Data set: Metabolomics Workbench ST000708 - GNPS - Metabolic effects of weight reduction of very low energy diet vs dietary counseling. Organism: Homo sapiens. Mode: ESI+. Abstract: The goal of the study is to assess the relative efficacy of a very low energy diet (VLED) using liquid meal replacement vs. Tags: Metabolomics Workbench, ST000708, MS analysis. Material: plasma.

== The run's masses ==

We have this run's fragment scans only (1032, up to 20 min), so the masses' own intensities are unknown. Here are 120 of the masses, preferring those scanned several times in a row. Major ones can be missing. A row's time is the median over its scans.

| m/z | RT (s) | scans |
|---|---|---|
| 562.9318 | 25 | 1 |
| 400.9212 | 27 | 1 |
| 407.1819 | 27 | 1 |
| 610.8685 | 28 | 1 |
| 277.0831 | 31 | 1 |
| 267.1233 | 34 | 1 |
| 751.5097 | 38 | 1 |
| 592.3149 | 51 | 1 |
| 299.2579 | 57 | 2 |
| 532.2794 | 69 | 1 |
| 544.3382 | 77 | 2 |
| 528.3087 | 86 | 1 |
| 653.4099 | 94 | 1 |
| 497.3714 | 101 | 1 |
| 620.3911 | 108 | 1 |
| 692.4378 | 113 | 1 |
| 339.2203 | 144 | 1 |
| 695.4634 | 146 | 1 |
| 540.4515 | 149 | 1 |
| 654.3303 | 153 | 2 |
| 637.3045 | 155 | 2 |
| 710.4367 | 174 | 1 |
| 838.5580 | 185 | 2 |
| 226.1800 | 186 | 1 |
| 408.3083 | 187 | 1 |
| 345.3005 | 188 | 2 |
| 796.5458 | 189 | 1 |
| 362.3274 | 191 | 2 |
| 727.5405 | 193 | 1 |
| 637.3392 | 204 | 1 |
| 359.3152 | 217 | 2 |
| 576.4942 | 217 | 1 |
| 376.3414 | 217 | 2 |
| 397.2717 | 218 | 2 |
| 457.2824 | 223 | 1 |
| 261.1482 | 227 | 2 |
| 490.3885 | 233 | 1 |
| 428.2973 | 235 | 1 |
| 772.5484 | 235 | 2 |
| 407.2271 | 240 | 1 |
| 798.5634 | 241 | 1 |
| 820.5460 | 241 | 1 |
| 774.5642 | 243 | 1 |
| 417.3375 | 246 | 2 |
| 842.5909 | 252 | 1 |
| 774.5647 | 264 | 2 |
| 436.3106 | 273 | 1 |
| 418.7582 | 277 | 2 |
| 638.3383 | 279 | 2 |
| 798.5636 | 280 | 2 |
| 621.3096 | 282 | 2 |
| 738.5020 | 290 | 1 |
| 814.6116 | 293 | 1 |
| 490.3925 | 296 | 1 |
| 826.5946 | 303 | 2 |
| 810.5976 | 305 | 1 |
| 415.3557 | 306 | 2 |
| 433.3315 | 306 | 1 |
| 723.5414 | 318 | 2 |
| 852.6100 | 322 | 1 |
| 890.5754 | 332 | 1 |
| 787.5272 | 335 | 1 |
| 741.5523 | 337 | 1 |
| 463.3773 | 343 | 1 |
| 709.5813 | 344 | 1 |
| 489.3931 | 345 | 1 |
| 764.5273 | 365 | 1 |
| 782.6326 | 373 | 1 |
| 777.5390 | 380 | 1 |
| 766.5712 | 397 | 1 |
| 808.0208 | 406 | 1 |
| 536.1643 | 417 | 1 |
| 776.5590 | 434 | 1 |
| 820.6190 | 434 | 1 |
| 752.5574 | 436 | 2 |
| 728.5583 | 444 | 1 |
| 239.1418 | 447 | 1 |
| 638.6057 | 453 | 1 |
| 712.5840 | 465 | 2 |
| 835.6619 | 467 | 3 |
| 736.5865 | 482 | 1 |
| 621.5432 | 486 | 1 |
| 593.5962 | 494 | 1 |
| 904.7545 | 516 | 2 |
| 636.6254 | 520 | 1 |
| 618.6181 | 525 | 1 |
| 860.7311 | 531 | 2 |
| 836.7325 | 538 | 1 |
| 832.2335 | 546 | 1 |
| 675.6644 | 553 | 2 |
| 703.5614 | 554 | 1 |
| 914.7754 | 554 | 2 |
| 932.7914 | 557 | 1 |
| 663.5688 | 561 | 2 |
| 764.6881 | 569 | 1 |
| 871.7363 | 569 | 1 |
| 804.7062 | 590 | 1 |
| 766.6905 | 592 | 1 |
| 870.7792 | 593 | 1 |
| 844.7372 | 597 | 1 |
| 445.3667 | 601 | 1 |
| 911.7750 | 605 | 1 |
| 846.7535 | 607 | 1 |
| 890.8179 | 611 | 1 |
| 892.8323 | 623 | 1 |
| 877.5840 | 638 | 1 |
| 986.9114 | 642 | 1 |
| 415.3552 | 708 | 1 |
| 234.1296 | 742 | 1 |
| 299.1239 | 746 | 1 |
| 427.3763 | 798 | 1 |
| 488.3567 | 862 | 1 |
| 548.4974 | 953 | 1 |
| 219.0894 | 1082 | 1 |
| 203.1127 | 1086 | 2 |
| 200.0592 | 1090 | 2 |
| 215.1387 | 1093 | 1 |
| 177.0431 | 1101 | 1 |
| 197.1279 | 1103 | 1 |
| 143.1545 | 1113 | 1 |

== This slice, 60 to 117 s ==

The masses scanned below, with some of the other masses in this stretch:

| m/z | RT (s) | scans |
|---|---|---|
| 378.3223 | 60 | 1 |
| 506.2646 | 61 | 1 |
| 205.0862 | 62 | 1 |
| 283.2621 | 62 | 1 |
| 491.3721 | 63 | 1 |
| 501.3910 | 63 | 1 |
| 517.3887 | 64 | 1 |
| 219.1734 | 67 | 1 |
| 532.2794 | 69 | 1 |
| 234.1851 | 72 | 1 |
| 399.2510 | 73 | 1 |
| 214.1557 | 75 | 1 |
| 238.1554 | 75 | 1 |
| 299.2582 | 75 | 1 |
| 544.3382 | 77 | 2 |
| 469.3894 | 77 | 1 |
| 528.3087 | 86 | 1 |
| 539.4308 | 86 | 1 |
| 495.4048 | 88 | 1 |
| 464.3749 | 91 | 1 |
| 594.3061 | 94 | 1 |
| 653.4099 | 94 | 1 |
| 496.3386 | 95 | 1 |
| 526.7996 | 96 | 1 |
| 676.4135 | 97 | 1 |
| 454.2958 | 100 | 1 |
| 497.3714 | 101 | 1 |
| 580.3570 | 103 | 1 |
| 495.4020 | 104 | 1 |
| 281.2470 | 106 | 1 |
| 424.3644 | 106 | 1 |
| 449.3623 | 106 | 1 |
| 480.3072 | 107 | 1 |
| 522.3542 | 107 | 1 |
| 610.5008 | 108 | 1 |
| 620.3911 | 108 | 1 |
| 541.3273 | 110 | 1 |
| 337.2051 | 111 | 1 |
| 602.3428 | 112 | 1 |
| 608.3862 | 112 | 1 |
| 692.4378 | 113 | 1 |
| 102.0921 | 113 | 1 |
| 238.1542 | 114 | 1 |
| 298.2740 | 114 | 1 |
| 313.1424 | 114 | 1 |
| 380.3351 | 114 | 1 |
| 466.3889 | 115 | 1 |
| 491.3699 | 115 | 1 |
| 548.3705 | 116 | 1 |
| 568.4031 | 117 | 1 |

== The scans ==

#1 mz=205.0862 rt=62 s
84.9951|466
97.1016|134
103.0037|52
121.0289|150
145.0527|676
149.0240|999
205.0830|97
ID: Tentative composition C12H13O3+. The call may need more than this one scan.

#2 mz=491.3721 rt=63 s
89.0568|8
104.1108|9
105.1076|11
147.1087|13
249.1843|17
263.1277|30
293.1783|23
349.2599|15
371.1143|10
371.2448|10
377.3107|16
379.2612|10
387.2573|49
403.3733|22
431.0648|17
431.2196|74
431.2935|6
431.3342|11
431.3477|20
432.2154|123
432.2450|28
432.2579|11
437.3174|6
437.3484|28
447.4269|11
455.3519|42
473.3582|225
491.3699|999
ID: Likely formula C30H50O5 ([M+H]+, ion C30H51O5+).

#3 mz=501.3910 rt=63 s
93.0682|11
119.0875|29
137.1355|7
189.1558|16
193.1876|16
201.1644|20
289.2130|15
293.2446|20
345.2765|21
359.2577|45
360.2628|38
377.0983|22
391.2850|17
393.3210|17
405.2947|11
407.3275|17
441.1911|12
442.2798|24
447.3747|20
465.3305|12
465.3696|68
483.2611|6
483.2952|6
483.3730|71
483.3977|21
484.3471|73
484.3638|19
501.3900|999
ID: Mass differences fit NH3 to 484.3638, 2 H2O to 465.3696.

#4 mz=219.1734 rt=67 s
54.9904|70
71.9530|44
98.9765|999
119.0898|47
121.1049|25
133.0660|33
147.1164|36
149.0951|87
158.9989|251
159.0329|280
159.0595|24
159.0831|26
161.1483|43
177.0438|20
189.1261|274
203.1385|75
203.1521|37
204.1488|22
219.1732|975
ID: Tentative composition C15H23O+. The call may need more than this one scan. Much of the strong signal is not assigned to this ion.

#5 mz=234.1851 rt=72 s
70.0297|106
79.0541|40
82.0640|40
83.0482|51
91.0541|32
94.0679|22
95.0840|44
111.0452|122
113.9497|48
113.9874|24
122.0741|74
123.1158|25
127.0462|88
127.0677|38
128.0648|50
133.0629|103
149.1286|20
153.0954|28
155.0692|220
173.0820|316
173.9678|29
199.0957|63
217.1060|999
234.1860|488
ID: Tentative composition C15H24NO+. Much of the strong signal is not assigned to this ion.

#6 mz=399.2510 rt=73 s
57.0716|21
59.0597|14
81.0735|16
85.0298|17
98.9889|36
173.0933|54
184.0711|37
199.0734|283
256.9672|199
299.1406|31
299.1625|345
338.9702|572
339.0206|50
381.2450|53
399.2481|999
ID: Tentative composition C18H40O7P+.

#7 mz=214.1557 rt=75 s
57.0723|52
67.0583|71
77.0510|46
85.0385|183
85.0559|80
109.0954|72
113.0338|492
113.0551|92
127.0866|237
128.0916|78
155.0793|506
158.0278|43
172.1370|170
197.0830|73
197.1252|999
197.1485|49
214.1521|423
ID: Tentative composition C10H20N3O2+. The call may need more than this one scan. Much of the strong signal is not assigned to this ion.

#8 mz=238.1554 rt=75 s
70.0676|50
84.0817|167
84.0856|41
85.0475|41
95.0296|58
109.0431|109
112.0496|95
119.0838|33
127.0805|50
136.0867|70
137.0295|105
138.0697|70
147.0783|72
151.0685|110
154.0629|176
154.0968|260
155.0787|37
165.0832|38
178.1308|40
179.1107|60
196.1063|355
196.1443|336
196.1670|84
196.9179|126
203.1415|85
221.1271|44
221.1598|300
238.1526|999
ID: Mass differences fit C2H2O to 196.1443. Low-mass fragments fit 154.0968 C7H12N3O+, 112.0496 C4H6N3O+, 84.0817 C5H10N+. Commonly read as 84.0817 (lysine or pipecolate immonium), though other structures fit.

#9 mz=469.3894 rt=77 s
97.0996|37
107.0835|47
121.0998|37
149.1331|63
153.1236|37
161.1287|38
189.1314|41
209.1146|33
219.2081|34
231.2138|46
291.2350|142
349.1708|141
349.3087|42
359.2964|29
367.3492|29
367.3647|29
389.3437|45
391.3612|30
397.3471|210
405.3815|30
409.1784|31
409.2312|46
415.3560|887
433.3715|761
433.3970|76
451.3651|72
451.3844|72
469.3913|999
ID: Mass differences fit 2 H2O to 433.3715. Low-mass fragments fit 149.1331 C11H17+.

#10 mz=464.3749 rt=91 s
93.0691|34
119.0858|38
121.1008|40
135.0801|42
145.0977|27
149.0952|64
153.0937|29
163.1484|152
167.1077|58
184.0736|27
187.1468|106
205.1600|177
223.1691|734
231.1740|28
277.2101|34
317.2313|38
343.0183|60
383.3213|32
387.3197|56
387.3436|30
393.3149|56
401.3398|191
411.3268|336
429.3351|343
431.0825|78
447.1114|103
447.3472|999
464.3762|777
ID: Likely formula C28H46O4 ([M+NH4]+, ion C28H50NO4+). (p = 0.77).
Peak formulas, by exact mass:
  464.3762 = precursor
  447.3472 = C28H47O4+ (loss of NH3)
  429.3351 = C28H45O3+ (loss of H2O + NH3)
  411.3268 = C28H43O2+ (loss of 2 H2O + NH3)
  401.3398 = C27H45O2+ (loss of CH5NO2)
  393.3149 = C28H41O+
  223.1691 = C14H23O2+
  205.1600 = C14H21O+
  187.1468 = C14H19+
  167.1077 = C10H15O2+
  163.1484 = C12H19+
  149.0952 = C10H13O+
  135.0801 = C9H11O+
  121.1008 = C9H13+

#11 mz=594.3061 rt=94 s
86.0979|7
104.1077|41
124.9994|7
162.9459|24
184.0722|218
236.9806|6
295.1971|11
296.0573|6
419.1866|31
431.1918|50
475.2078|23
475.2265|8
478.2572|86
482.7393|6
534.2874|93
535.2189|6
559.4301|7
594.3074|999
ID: Mass differences fit C2H4O2 to 534.2874. Low-mass fragments fit 104.1077 C5H14NO+. Commonly read as 104.1077 (choline), though other structures fit. Tentative formulas, best first: C29H49NNaO8S+ 0.12.

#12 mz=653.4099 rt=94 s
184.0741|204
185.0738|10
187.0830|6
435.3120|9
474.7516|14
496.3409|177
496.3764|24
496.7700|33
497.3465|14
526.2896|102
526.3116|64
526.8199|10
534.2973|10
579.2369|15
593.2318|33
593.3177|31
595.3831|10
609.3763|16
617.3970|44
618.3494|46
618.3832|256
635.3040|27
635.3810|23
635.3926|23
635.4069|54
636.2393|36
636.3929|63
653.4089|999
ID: Tentative composition C31H62N2O10P+. (p = 0.56).
Peak formulas, by exact mass:
  653.4089 = precursor
  635.4069 = C31H60N2O9P+ (loss of H2O)
  609.3763 = C30H58O10P+ (loss of CH4N2)
  526.3116 = C24H49NO9P+ (loss of C7H13NO)
  496.3764 = C25H55NO6P+ (loss of C6H7NO4)
  496.3409 = C24H51NO7P+ (loss of C7H11NO3)
  184.0741 = C5H15NO4P+

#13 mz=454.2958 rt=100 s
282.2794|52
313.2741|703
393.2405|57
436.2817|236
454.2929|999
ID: A weak lead: LPE 16:0, C21H44NO7P, [M+H]+. (p = 0.61).
Peak formulas, by exact mass:
  454.2929 = precursor
  436.2817 = C21H43NO6P+ (loss of H2O)
  393.2405 = C19H38O6P+ (loss of C2H7NO)
  313.2741 = C19H37O3+ (loss of C2H8NO4P)
  282.2794 = C18H36NO+ (loss of C3H9O6P)

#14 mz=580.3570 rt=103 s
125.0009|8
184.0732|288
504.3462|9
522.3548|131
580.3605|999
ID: Tentative formulas, best first: C26H56NNaO9P+ 0.18.

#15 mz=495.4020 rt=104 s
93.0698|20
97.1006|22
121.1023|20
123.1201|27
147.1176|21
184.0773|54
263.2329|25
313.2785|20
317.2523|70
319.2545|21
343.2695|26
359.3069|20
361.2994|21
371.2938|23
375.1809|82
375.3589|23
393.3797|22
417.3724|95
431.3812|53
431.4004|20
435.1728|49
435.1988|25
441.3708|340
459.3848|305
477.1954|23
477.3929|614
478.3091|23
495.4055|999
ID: Mass differences fit H2O to 477.3929, 3 H2O to 441.3708.

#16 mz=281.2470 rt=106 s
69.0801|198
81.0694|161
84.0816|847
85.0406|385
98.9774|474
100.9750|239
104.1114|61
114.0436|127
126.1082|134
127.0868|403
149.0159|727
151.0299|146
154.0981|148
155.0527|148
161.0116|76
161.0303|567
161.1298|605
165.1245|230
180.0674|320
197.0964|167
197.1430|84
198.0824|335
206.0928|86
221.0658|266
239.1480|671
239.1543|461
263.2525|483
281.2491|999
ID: Low-mass fragments fit 81.0694 C6H9+.

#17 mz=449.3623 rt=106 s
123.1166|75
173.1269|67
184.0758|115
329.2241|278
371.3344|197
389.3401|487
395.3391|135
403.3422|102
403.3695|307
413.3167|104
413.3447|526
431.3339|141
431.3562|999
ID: Mass differences fit C2H4O2 to 389.3401. Low-mass fragments fit 123.1166 C9H15+.

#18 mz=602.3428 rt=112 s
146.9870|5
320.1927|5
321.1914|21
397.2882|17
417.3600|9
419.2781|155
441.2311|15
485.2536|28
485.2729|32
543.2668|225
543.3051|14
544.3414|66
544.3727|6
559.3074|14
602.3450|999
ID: A weak lead: PC 20:1;O, C28H54NO9P, [M+Na]+. (p = 0.63).
Peak formulas, by exact mass:
  602.3450 = precursor
  544.3414 = C28H51NO7P+
  543.2668 = C25H45NaO9P+ (loss of C3H9N)
  397.2882 = C23H42O3P+

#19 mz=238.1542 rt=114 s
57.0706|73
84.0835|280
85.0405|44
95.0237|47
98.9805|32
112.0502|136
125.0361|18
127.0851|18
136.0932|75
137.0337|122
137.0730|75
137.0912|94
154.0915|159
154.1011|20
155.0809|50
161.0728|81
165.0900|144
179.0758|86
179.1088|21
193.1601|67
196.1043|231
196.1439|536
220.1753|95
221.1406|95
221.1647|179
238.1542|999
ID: Mass differences fit C2H2O to 196.1439. Low-mass fragments fit 95.0237 C4H3N2O+, 85.0405 C3H5N2O+, 57.0706 C4H9+.

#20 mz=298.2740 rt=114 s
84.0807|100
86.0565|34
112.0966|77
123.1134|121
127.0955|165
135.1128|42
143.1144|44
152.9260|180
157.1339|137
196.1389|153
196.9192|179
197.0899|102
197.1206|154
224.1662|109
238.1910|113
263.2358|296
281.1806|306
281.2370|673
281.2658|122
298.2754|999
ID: The ion is C18H36NO2+.

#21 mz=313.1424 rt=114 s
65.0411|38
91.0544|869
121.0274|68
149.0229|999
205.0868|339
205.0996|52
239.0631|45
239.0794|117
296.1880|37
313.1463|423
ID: [M+H]+ of C19H20O4; probably Benzyl butyl phthalate, CCCCOC(=O)c1ccccc1C(=O)OCc1ccccc1 or a near isomer. (p = 0.81). Likely class: Benzene and substituted derivatives.
Chance of each structure for C19H20O4 [M+H]+:
  Benzyl butyl phthalate, CCCCOC(=O)c1ccccc1C(=O)OCc1ccccc1 (0.45)
  not listed (0.55)
Peak formulas, by exact mass:
  313.1463 = precursor
  205.0868 = C12H13O3+ (loss of C7H8O)
  149.0229 = C8H5O3+ (loss of C11H16O)
  121.0274 = C7H5O2+ (loss of C12H16O2)
  91.0544 = C7H7+

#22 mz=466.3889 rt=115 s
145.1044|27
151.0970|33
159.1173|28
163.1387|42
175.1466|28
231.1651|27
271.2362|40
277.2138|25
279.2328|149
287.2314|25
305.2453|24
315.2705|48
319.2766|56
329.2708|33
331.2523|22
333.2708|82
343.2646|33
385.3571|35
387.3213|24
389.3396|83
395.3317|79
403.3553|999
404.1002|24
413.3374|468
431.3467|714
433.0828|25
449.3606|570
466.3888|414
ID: A weak lead: FA 28:4;O2, C28H48O4, [M+NH4]+. (p = 0.58).
Peak formulas, by exact mass:
  466.3888 = precursor
  449.3606 = C28H49O4+ (loss of NH3)
  403.3553 = C27H47O2+ (loss of CH5NO2)
  395.3317 = C28H43O+
  389.3396 = C26H45O2+ (loss of C2H7NO2)
  279.2328 = C18H31O2+ (loss of C10H21NO2)

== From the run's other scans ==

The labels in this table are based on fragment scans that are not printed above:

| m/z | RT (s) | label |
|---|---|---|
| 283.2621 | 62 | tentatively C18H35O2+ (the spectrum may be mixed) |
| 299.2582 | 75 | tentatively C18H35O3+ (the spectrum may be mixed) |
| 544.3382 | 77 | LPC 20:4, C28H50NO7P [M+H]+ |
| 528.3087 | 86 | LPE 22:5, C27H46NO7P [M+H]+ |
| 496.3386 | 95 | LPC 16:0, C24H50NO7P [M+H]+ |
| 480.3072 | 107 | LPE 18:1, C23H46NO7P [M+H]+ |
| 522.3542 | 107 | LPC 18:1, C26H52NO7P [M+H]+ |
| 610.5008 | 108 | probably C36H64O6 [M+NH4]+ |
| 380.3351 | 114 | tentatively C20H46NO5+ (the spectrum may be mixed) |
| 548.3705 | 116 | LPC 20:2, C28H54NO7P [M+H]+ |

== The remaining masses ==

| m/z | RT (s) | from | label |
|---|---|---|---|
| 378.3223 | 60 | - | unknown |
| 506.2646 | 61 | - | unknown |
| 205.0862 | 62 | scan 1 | tentatively C12H13O3+ |
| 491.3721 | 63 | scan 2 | probably C30H50O5 [M+H]+ |
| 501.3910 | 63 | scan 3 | unknown |
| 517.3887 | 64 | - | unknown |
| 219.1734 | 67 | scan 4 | tentatively C15H23O+ (the spectrum may be mixed) |
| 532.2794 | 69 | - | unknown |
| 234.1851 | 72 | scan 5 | tentatively C15H24NO+ (the spectrum may be mixed) |
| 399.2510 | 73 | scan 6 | tentatively C18H40O7P+ |
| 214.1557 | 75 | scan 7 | tentatively C10H20N3O2+ (the spectrum may be mixed) |
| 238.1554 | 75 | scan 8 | unknown |
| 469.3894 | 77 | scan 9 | unknown |
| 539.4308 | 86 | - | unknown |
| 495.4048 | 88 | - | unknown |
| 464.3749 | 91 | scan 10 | probably C28H46O4 [M+NH4]+ |
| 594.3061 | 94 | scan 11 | unknown |
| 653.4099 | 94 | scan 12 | tentatively C31H62N2O10P+ |
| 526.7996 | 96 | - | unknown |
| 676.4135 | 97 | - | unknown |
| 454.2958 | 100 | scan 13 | tentatively LPE 16:0, C21H44NO7P [M+H]+ |
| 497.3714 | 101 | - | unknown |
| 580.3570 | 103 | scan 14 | unknown |
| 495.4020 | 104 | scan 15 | unknown |
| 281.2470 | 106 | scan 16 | unknown |
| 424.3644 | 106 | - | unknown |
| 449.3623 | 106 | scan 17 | unknown |
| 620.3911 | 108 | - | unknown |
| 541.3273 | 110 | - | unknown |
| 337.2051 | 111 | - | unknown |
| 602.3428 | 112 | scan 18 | tentatively PC 20:1;O, C28H54NO9P [M+Na]+ |
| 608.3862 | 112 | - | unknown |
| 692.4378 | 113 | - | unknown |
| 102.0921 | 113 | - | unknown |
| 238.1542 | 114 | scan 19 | unknown |
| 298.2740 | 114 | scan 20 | probably C18H36NO2+ |
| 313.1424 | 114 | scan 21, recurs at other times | likely Benzyl butyl phthalate or an isomer, C19H20O4 [M+H]+, usually a lab contaminant (perhaps background, or a peak's tail) |
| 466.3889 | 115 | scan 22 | tentatively FA 28:4;O2, C28H48O4 [M+NH4]+ |
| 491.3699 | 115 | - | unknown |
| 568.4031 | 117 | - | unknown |